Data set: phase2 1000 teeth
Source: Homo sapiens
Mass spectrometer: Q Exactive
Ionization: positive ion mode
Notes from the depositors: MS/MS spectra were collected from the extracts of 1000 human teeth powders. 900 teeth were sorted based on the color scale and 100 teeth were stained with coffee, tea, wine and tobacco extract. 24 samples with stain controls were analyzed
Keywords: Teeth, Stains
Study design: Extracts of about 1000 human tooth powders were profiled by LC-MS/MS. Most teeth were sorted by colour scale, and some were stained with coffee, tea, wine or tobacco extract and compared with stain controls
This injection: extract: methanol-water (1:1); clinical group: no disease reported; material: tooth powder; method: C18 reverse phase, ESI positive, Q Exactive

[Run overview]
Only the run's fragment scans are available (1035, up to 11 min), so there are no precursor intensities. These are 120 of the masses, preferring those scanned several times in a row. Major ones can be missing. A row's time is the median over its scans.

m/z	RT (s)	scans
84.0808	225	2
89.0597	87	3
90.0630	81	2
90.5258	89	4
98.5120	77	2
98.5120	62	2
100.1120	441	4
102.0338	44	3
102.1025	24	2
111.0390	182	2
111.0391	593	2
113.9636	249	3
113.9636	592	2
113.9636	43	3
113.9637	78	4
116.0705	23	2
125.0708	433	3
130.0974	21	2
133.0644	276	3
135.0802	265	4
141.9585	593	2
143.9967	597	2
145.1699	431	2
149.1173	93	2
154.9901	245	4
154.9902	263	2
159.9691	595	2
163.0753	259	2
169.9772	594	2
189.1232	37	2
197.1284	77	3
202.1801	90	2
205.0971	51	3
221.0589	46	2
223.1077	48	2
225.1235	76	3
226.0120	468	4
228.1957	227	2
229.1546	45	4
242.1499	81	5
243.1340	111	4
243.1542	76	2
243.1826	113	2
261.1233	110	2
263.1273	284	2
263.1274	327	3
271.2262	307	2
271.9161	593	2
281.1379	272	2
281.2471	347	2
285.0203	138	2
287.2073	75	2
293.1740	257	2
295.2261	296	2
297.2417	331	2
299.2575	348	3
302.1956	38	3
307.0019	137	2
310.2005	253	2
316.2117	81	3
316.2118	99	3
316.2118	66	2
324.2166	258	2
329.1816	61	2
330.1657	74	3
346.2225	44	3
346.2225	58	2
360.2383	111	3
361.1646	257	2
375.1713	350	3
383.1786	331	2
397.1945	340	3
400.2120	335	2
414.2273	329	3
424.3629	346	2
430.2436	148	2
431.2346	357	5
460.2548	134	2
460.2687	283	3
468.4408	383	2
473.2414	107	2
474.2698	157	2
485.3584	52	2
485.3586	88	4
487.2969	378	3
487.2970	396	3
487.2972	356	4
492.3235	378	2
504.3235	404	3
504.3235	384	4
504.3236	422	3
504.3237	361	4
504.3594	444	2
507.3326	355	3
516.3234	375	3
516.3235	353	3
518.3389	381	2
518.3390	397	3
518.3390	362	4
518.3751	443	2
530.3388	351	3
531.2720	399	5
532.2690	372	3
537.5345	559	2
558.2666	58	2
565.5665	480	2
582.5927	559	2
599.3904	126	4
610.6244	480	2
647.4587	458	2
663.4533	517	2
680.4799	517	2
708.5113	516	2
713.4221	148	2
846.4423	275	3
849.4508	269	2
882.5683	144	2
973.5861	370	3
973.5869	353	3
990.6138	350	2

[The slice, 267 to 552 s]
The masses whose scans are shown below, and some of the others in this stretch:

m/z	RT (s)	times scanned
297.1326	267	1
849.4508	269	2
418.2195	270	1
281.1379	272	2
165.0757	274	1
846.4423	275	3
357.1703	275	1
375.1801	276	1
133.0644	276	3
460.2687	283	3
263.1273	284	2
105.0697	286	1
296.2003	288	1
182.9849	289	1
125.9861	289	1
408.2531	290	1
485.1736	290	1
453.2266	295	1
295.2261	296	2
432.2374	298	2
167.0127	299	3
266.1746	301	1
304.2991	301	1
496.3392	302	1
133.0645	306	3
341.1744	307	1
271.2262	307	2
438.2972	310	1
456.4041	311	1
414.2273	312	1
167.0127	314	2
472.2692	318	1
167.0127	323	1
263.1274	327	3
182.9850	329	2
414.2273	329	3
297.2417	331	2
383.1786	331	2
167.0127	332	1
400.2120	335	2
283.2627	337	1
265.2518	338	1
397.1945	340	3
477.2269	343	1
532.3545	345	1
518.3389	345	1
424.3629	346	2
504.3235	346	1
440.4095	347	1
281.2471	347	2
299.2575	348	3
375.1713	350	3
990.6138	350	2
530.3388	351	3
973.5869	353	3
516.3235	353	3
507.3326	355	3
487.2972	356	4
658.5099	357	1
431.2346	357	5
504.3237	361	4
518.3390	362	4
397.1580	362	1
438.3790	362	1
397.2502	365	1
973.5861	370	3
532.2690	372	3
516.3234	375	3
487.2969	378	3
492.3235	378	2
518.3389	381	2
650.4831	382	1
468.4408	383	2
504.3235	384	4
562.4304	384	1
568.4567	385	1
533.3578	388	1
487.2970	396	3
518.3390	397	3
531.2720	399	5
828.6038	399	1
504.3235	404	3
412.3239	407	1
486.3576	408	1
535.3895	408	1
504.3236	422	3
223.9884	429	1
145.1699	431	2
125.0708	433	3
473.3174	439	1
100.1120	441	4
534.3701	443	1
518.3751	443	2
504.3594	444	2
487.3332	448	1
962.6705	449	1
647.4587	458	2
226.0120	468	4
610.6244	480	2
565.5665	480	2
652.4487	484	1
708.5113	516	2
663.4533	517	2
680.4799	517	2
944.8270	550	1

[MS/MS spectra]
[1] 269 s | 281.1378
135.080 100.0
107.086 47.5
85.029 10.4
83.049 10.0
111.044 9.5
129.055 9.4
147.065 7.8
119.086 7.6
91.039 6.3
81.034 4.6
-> The ion is C15H21O5+. (p = 0.99).
Peak formulas, by exact mass: 81.034: C5H5O+; 83.049: C5H7O+; 85.029: C4H5O2+; 91.039: C3H7O3+; 107.086: C8H11+; 111.044: C6H7O2+; 119.086: C9H11+; 129.055: C6H9O3+; 135.080: C9H11O+; 147.065: C6H11O4+
Candidates for C15H22O6 [M+H-H2O]+, with the chance of each: Cc1ccc(C2OC(CO)C(O)C(C(O)CO)O2)cc1C (0.09); Cc1ccc(C2OCC(O)C(C(O)C(O)CO)O2)c(C)c1 (0.05); none of these (0.86)

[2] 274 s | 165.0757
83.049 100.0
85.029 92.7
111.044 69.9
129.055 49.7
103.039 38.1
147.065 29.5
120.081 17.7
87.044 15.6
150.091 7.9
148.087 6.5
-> Level 4: C6H13O5+.
Peak formulas, by exact mass: 83.049: C5H7O+; 85.029: C4H5O2+; 87.044: C4H7O2+ (loss of C2H6O3); 103.039: C4H7O3+ (loss of C2H6O2); 111.044: C6H7O2+ (loss of 3 H2O); 129.055: C6H9O3+ (loss of 2 H2O); 147.065: C6H11O4+ (loss of H2O)

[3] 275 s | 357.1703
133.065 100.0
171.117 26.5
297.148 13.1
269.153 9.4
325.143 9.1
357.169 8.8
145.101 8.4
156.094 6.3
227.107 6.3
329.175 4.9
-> The ion is C21H25O5+. (p = 0.99).
Peak formulas, by exact mass: 133.065: C9H9O+; 145.101: C11H13+; 171.117: C13H15+; 227.107: C15H15O2+; 269.153: C18H21O2+ (loss of C3H4O3); 297.148: C19H21O3+ (loss of C2H4O2); 325.143: C20H21O4+ (loss of CH4O); 329.175: C20H25O4+ (loss of CO); 357.169: precursor

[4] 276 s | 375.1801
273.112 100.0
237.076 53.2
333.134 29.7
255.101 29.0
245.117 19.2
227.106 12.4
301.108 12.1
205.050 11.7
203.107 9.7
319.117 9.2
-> The ion is C21H27O6+. (p = 0.99).
Peak formulas, by exact mass: 203.107: C13H15O2+; 205.050: C11H9O4+; 227.106: C15H15O2+; 237.076: C12H13O5+; 245.117: C15H17O3+; 255.101: C16H15O3+; 273.112: C16H17O4+; 301.108: C17H17O5+ (loss of C4H10O); 319.117: C17H19O6+ (loss of C4H8); 333.134: C18H21O6+ (loss of C3H6)

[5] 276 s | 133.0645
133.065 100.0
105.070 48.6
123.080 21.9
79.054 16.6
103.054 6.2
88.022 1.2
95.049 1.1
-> The ion is C9H9O+. (p = 1.00). Class: Benzene and substituted derivatives.
Peak formulas, by exact mass: 79.054: C6H7+ (loss of C3H2O); 103.054: C8H7+ (loss of CH2O); 105.070: C8H9+ (loss of CO); 133.065: precursor

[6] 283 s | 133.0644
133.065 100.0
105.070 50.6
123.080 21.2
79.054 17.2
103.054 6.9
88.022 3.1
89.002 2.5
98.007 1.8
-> The ion is C9H9O+. (p = 1.00). Class: Benzene and substituted derivatives.
Peak formulas, by exact mass: 79.054: C6H7+ (loss of C3H2O); 103.054: C8H7+ (loss of CH2O); 105.070: C8H9+ (loss of CO); 133.065: precursor

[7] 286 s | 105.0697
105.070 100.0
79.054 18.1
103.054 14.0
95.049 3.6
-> The ion is C8H9+. (p = 1.00).
Peak formulas, by exact mass: 79.054: C6H7+ (loss of C2H2); 105.070: precursor

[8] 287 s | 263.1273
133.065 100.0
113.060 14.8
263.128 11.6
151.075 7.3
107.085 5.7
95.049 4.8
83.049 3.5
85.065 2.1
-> The ion is C15H19O4+. (p = 1.00). Class: Benzene and substituted derivatives.
Peak formulas, by exact mass: 95.049: C6H7O+; 107.085: C8H11+; 113.060: C6H9O2+; 133.065: C9H9O+; 151.075: C9H11O2+; 263.128: precursor

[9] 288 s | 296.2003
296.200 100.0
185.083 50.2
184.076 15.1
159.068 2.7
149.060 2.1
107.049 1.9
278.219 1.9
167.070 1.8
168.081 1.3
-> Level 4: C20H26NO+.
Peak formulas, by exact mass: 184.076: C12H10NO+; 185.083: C12H11NO+•; 296.200: precursor

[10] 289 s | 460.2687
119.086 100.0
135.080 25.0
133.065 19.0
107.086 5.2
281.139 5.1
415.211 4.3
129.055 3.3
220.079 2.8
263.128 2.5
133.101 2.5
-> Ion C26H38NO6+, likely [M+NH4]+ of C26H34O6; structure open. This scan alone may not settle the call. (p = 0.76).
Peak formulas, by exact mass: 107.086: C8H11+; 119.086: C9H11+; 133.065: C9H9O+; 135.080: C9H11O+; 281.139: C15H21O5+; 415.211: C24H31O6+ (loss of C2H7N)

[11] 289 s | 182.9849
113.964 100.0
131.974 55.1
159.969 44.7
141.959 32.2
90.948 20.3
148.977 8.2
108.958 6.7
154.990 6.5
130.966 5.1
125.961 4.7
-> Reads as iron adduct ion (FeC5H7N2O2+). (p = 0.91)

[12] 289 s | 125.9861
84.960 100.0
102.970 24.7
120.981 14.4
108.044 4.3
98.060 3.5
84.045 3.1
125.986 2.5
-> Reads as calcium adduct ion (CaC3H4NO2+). (p = 0.65)

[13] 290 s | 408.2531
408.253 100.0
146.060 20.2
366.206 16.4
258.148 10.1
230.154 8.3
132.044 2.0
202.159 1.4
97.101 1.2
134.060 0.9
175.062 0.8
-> The ion is C26H34NO3+. (p = 0.98).
Peak formulas, by exact mass: 97.101: C7H13+; 132.044: C8H6NO+; 134.060: C8H8NO+; 146.060: C9H8NO+; 202.159: C14H20N+; 230.154: C15H20NO+; 258.148: C16H20NO2+; 366.206: C23H28NO3+ (loss of C3H6); 408.253: precursor

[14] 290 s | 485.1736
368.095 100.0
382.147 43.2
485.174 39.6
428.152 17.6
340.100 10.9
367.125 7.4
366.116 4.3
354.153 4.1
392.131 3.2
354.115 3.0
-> Ion C25H29N2O6S+, likely [M+H]+ of C25H28N2O6S; structure open. (p = 0.98). Class: Carboxylic acids and derivatives.
Peak formulas, by exact mass: 340.100: C19H18NO3S+; 354.153: C21H24NO2S+; 366.116: C21H20NO3S+; 367.125: C24H19N2S+; 368.095: C20H18NO4S+; 382.147: C22H24NO3S+; 428.152: C23H26NO5S+ (loss of C2H3NO); 485.174: precursor

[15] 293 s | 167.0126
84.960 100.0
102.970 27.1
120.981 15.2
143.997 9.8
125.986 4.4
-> Reads as inorganic or metal-containing ion. (p = 0.80)

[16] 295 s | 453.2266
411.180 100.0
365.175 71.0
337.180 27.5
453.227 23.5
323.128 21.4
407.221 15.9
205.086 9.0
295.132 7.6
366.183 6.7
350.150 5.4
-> The ion is C27H33O6+. (p = 0.98).
Peak formulas, by exact mass: 205.086: C12H13O3+; 295.132: C19H19O3+; 323.128: C20H19O4+; 337.180: C22H25O3+; 365.175: C23H25O4+ (loss of C4H8O2); 407.221: C26H31O4+ (loss of CH2O2); 411.180: C24H27O6+ (loss of C3H6); 453.227: precursor

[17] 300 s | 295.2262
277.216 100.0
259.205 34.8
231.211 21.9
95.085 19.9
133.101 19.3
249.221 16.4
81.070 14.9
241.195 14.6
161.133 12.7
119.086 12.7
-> The ion is C18H31O3+. (p = 1.00).
Peak formulas, by exact mass: 81.070: C6H9+; 95.085: C7H11+; 119.086: C9H11+; 133.101: C10H13+; 161.133: C12H17+; 231.211: C17H27+ (loss of CH2O2 + H2O); 241.195: C18H25+ (loss of 3 H2O); 249.221: C17H29O+ (loss of CH2O2); 259.205: C18H27O+ (loss of 2 H2O); 277.216: C18H29O2+ (loss of H2O)

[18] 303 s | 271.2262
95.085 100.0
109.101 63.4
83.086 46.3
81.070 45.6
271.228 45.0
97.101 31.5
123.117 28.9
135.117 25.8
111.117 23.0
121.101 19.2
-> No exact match. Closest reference: 8-hydroxy-8-(3-octyloxiran-2-yl)octanoic acid, CCCCCCCCC1OC1C(O)CCCCCCC(=O)O ([M+H]+ 315.2530), shifted by -44.0262 (-C2H4O). That gives C16H30O3 ([M+H]+). The scaffold is a hypothesis.
Peak formulas, by exact mass: 81.070: C6H9+; 83.086: C6H11+; 95.085: C7H11+; 97.101: C7H13+; 109.101: C8H13+; 111.117: C8H15+; 121.101: C9H13+; 123.117: C9H15+; 135.117: C10H15+; 271.228: precursor

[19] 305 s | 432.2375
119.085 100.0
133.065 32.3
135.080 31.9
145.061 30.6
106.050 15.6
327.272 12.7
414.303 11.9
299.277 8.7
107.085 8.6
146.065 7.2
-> The ion is C24H34NO6+. (p = 0.99).
Peak formulas, by exact mass: 106.050: C3H8NO3+; 107.085: C8H11+; 119.085: C9H11+; 133.065: C9H9O+; 135.080: C9H11O+

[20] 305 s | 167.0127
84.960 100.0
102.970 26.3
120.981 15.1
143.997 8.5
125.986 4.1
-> Reads as inorganic or metal-containing ion. (p = 0.80)

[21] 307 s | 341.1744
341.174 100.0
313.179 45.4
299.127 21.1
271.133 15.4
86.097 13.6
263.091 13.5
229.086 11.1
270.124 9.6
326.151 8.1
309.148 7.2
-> The ion is best explained as C21H25O4+.
Peak formulas, by exact mass: 229.086: C14H13O3+; 270.124: C17H18O3+•; 271.133: C17H19O3+ (loss of C4H6O); 299.127: C18H19O4+ (loss of C3H6); 309.148: C20H21O3+ (loss of CH4O); 313.179: C20H25O3+ (loss of CO); 326.151: C20H22O4+•; 341.174: precursor

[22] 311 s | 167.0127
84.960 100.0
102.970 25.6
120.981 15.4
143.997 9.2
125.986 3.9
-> Reads as inorganic or metal-containing ion. (p = 0.80)

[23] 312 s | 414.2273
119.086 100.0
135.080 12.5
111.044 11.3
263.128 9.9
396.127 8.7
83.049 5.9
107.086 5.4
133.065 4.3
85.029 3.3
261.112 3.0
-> The ion is C24H32NO5+. (p = 0.96).
Peak formulas, by exact mass: 83.049: C5H7O+; 107.086: C8H11+; 111.044: C6H7O2+; 119.086: C9H11+; 133.065: C9H9O+; 135.080: C9H11O+; 263.128: C15H19O4+

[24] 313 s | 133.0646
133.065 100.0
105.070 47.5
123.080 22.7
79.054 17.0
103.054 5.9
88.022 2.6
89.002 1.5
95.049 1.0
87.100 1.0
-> The ion is C9H9O+. (p = 1.00). Class: Benzene and substituted derivatives.
Peak formulas, by exact mass: 79.054: C6H7+ (loss of C3H2O); 103.054: C8H7+ (loss of CH2O); 105.070: C8H9+ (loss of CO); 133.065: precursor

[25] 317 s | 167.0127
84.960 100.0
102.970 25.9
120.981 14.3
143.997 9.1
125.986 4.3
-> Reads as inorganic or metal-containing ion. (p = 0.80)

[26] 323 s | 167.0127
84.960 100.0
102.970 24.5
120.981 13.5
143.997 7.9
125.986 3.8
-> Reads as inorganic or metal-containing ion. (p = 0.80)

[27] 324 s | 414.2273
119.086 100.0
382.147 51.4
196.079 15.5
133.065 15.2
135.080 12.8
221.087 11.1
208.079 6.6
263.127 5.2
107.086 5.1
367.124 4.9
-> Ion C24H32NO5+, likely [M+NH4]+ of C24H28O5; structure open. (p = 0.89).
Peak formulas, by exact mass: 107.086: C8H11+; 119.086: C9H11+; 133.065: C9H9O+; 135.080: C9H11O+; 263.127: C15H19O4+

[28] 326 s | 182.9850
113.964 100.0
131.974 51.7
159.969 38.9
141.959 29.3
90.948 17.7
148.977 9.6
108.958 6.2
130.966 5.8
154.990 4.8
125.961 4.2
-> Reads as inorganic or metal-containing ion. (p = 0.80)

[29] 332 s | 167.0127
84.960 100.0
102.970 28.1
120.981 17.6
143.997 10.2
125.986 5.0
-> Reads as inorganic or metal-containing ion. (p = 0.80)

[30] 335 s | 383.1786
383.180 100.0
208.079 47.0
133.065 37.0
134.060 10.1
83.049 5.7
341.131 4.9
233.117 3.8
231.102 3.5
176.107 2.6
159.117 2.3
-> Ion C22H27N2O2S+, likely [M+H]+ of C22H26N2O2S; structure open. This scan alone may not settle the call. (p = 0.73).
Peak formulas, by exact mass: 83.049: C5H7O+; 133.065: C9H9O+; 134.060: C8H8NO+; 159.117: C12H15+; 176.107: C11H14NO+; 208.079: C11H14NOS+; 341.131: C19H21N2O2S+ (loss of C3H6); 383.180: precursor

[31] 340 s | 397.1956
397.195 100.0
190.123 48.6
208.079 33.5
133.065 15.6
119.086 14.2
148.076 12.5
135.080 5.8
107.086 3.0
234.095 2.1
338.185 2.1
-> Best ion formula, uncertain: C23H29N2O2S+. This scan alone may not settle the call. (p = 0.57).
Peak formulas, by exact mass: 107.086: C8H11+; 119.086: C9H11+; 133.065: C9H9O+; 135.080: C9H11O+; 148.076: C9H10NO+; 190.123: C12H16NO+; 208.079: C11H14NOS+; 234.095: C13H16NOS+; 397.195: precursor
Candidates for C23H28N2O2S [M+H]+, with the chance of each: Cc1cccc(C)c1NC(=O)CCCSCC(=O)Nc1ccc2c(c1)CCC2 (0.14); none of these (0.86)

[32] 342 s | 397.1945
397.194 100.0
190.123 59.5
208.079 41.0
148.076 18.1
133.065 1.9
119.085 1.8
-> Best ion formula, uncertain: C23H29N2O2S+. This scan alone may not settle the call. (p = 0.75).
Peak formulas, by exact mass: 148.076: C9H10NO+; 190.123: C12H16NO+; 208.079: C11H14NOS+; 397.194: precursor
Candidates for C23H28N2O2S [M+H]+, with the chance of each: Cc1cccc(C)c1NC(=O)CCCSCC(=O)Nc1ccc2c(c1)CCC2 (0.19); none of these (0.81)

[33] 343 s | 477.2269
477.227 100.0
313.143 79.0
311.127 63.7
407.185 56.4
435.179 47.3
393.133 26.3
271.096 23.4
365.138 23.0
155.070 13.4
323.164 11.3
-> Best ion formula, uncertain: C29H33O6+. (p = 0.62).
Peak formulas, by exact mass: 155.070: C8H11O3+; 271.096: C16H15O4+; 311.127: C19H19O4+; 313.143: C19H21O4+; 323.164: C21H23O3+; 365.138: C22H21O5+; 393.133: C23H21O6+ (loss of C6H12); 407.185: C25H27O5+ (loss of C4H6O); 435.179: C26H27O6+ (loss of C3H6); 477.227: precursor

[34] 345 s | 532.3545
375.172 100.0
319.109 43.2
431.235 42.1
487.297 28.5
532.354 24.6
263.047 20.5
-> Ranked ion formulas (unconfirmed): C31H51NO4P+ 0.39. Losses from the precursor: C2H7N to 487.297.

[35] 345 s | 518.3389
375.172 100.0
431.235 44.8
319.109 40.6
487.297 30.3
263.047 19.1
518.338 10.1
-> Ranked ion formulas (unconfirmed): C30H49NO4P+ 0.40. Losses from the precursor: CH5N to 487.297.

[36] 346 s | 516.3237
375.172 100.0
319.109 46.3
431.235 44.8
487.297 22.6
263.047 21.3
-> Best ion formula, uncertain: C32H42N3O3+. This scan alone may not settle the call.

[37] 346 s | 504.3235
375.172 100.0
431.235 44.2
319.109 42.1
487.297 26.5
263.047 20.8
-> [M+NH4]+ of C29H43O4P; best candidate, uncertain: CC(C)(C)c1cc2c(c(C(C)(C)C)c1)OP(=O)(O)Oc1c(cc(C(C)(C)C)cc1C(C)(C)C)C2. (p = 0.63).
Peak formulas, by exact mass: 263.047: C13H12O4P+; 319.109: C17H20O4P+; 375.172: C21H28O4P+; 431.235: C25H36O4P+ (loss of C4H11N); 487.297: C29H44O4P+ (loss of NH3)
Candidates for C29H43O4P [M+NH4]+, with the chance of each: CC(C)(C)c1cc2c(c(C(C)(C)C)c1)OP(=O)(O)Oc1c(cc(C(C)(C)C)cc1C(C)(C)C)C2 (0.63); none of these (0.37)

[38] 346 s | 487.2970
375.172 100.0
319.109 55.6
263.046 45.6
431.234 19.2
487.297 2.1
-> [M+H]+ of C29H43O4P; best candidate, uncertain: CC(C)(C)c1cc2c(c(C(C)(C)C)c1)OP(=O)(O)Oc1c(cc(C(C)(C)C)cc1C(C)(C)C)C2. (p = 0.54). Class: Organic phosphoric acids and derivatives.
Peak formulas, by exact mass: 263.046: C13H12O4P+; 319.109: C17H20O4P+; 375.172: C21H28O4P+; 431.234: C25H36O4P+ (loss of C4H8); 487.297: precursor
Candidates for C29H43O4P [M+H]+, with the chance of each: CC(C)(C)c1cc2c(c(C(C)(C)C)c1)OP(=O)(O)Oc1c(cc(C(C)(C)C)cc1C(C)(C)C)C2 (0.54); CC(C)(C)c1ccc2c(C(C)(C)C)c1Cc1c(C(C)(C)C)ccc(c1C(C)(C)C)OP(=O)(O)O2 (0.04); COP1(=O)Oc2c(cc(C(C)(C)C)cc2C(C)(C)C)-c2cc(C(C)(C)C)cc(C(C)(C)C)c2O1 (0.04); CC(C)(C)c1cc2c(c(C(C)(C)C)c1)Cc1c(cc(C(C)(C)C)cc1C(C)(C)C)OP(=O)(O)O2 (0.04); none of these (0.34)

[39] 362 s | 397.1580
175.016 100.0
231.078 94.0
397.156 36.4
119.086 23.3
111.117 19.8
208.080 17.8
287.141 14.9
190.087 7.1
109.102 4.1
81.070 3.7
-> By mass alone: 119.086 C9H11+, 111.117 C8H15+.

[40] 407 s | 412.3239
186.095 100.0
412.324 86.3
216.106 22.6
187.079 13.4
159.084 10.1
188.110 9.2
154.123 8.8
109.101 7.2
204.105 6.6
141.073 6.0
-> Level 4: C24H45NO2S | [M+H]+.
Peak formulas, by exact mass: 109.101: C8H13+; 141.073: C8H13S+; 154.123: C9H16NO+; 159.084: C8H15OS+; 186.095: C9H16NOS+; 187.079: C9H15O2S+; 188.110: C9H18NOS+; 204.105: C9H18NO2S+; 216.106: C10H18NO2S+; 412.324: precursor

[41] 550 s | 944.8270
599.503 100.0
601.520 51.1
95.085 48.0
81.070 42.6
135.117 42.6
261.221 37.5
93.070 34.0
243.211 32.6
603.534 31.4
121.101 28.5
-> By mass alone: 135.117 C10H15+, 121.101 C9H13+, 95.085 C7H11+, 93.070 C7H9+, 81.070 C6H9+.

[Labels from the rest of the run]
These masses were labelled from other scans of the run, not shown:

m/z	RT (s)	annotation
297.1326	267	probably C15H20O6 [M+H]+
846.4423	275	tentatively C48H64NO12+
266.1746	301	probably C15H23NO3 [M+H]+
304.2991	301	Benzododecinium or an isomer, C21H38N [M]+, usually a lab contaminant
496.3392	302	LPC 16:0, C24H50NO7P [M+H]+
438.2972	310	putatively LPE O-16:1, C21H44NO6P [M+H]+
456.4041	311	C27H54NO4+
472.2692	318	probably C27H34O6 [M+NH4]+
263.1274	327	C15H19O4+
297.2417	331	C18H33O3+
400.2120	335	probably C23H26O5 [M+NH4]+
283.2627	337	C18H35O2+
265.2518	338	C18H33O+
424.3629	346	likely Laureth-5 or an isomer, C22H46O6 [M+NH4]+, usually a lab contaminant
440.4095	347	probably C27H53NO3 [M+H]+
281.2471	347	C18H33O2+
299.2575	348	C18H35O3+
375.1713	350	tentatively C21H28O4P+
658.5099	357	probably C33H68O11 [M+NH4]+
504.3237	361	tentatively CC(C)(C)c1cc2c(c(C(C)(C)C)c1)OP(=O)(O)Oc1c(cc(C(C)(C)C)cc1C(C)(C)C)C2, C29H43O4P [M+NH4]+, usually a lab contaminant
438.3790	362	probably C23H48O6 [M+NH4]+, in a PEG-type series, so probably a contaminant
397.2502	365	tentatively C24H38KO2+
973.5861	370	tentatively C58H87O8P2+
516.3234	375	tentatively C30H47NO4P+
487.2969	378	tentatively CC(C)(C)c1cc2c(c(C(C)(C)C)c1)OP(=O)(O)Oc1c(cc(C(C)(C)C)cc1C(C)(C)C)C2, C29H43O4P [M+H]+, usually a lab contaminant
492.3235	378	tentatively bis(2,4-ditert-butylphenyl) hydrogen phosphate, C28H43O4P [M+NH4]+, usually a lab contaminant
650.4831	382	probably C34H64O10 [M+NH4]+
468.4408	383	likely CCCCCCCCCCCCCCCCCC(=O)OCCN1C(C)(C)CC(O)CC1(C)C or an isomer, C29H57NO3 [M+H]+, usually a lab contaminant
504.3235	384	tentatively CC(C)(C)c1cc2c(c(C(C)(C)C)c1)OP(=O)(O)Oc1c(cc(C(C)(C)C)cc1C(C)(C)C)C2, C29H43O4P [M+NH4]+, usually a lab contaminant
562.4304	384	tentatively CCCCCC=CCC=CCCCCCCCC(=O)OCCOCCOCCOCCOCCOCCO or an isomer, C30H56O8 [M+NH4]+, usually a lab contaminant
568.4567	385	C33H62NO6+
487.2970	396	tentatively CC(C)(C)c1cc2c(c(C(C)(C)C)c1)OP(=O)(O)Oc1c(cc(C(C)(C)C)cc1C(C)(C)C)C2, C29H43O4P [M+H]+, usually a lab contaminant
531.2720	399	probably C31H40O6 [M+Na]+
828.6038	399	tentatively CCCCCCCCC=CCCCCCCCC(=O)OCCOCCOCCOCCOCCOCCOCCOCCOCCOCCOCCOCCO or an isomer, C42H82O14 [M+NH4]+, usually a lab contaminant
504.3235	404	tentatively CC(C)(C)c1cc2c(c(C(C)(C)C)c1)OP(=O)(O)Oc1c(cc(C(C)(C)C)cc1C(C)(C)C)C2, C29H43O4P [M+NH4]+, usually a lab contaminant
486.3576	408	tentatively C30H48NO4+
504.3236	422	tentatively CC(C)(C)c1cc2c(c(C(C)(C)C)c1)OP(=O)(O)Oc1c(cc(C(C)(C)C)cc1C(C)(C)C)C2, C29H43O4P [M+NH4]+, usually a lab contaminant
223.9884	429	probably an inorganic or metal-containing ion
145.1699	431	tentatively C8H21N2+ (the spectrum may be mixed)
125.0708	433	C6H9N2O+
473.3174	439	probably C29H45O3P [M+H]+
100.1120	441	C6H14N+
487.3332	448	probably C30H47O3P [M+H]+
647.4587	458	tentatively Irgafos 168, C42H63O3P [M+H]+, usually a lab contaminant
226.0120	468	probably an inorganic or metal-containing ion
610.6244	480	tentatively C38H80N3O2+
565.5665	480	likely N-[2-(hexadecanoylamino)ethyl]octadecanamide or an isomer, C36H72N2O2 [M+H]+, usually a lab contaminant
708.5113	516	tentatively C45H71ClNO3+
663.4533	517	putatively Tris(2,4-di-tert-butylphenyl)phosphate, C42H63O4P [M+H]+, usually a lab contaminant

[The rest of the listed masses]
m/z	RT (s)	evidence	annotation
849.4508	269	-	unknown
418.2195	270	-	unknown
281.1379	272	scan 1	C15H21O5+
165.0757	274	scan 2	C6H13O5+
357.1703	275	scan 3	C21H25O5+
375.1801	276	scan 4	C21H27O6+
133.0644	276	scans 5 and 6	C9H9O+
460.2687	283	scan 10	probably C26H34O6 [M+NH4]+
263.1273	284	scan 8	C15H19O4+
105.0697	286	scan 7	C8H9+
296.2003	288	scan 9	C20H26NO+
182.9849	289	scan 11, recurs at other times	probably an iron adduct ion (perhaps background, or a peak's tail)
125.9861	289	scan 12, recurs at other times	probably a calcium adduct ion (perhaps background, or a peak's tail)
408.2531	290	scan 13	C26H34NO3+
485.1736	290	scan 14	probably C25H28N2O6S [M+H]+
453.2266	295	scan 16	C27H33O6+
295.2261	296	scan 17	C18H31O3+
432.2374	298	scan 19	C24H34NO6+
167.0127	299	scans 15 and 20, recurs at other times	probably an inorganic or metal-containing ion (perhaps background, or a peak's tail)
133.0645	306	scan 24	C9H9O+
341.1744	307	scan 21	C21H25O4+
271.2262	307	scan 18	probably C16H30O3 [M+H]+
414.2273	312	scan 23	C24H32NO5+
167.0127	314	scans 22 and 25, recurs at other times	probably an inorganic or metal-containing ion (perhaps background, or a peak's tail)
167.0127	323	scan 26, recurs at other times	probably an inorganic or metal-containing ion (perhaps background, or a peak's tail)
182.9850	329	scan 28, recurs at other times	probably an inorganic or metal-containing ion (perhaps background, or a peak's tail)
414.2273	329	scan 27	probably C24H28O5 [M+NH4]+
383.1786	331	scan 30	probably C22H26N2O2S [M+H]+
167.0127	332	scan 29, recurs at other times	probably an inorganic or metal-containing ion (perhaps background, or a peak's tail)
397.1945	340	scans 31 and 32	tentatively C23H29N2O2S+
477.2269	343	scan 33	tentatively C29H33O6+
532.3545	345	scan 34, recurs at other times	unknown (perhaps background, or a peak's tail)
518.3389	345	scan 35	unknown
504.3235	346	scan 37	tentatively CC(C)(C)c1cc2c(c(C(C)(C)C)c1)OP(=O)(O)Oc1c(cc(C(C)(C)C)cc1C(C)(C)C)C2, C29H43O4P [M+NH4]+, usually a lab contaminant
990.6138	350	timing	probably [2M+NH4]+ of the molecule that gives 504.3235 (C29H43O4P), usually a lab contaminant
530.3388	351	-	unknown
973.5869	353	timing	probably [2M+H]+ of the molecule that gives 487.2972 (C29H43O4P), usually a lab contaminant
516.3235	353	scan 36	tentatively C32H42N3O3+
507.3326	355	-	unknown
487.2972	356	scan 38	tentatively CC(C)(C)c1cc2c(c(C(C)(C)C)c1)OP(=O)(O)Oc1c(cc(C(C)(C)C)cc1C(C)(C)C)C2, C29H43O4P [M+H]+, usually a lab contaminant
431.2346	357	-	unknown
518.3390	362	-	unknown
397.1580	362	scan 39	unknown
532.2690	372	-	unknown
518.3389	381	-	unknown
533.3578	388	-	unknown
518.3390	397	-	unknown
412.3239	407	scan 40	probably C24H45NO2S [M+H]+
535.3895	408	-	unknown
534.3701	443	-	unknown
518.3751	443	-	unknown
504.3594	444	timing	probably [M+NH4]+ of the molecule that gives 487.3332 (C30H47O3P)
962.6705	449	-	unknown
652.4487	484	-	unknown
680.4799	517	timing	probably [M+NH4]+ of the molecule that gives 663.4533 (putatively Tris(2,4-di-tert-butylphenyl)phosphate), usually a lab contaminant
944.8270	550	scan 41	unknown

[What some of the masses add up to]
- At 346 s, 2 masses probably come from one molecule, tentatively CC(C)(C)c1cc2c(c(C(C)(C)C)c1)OP(=O)(O)Oc1c(cc(C(C)(C)C)cc1C(C)(C)C)C2 (C29H43O4P), usually a lab contaminant: 504.3235 [M+NH4]+ and 990.6138 [2M+NH4]+.
- At 356 s, 2 masses probably come from one molecule, tentatively CC(C)(C)c1cc2c(c(C(C)(C)C)c1)OP(=O)(O)Oc1c(cc(C(C)(C)C)cc1C(C)(C)C)C2 (C29H43O4P), usually a lab contaminant: 487.2972 [M+H]+ and 973.5869 [2M+H]+.
- At 448 s, 2 masses probably come from one molecule, C30H47O3P: 487.3332 [M+H]+ and 504.3594 [M+NH4]+.
- At 517 s, 2 masses probably come from one molecule, putatively Tris(2,4-di-tert-butylphenyl)phosphate (C42H63O4P), usually a lab contaminant: 663.4533 [M+H]+ and 680.4799 [M+NH4]+.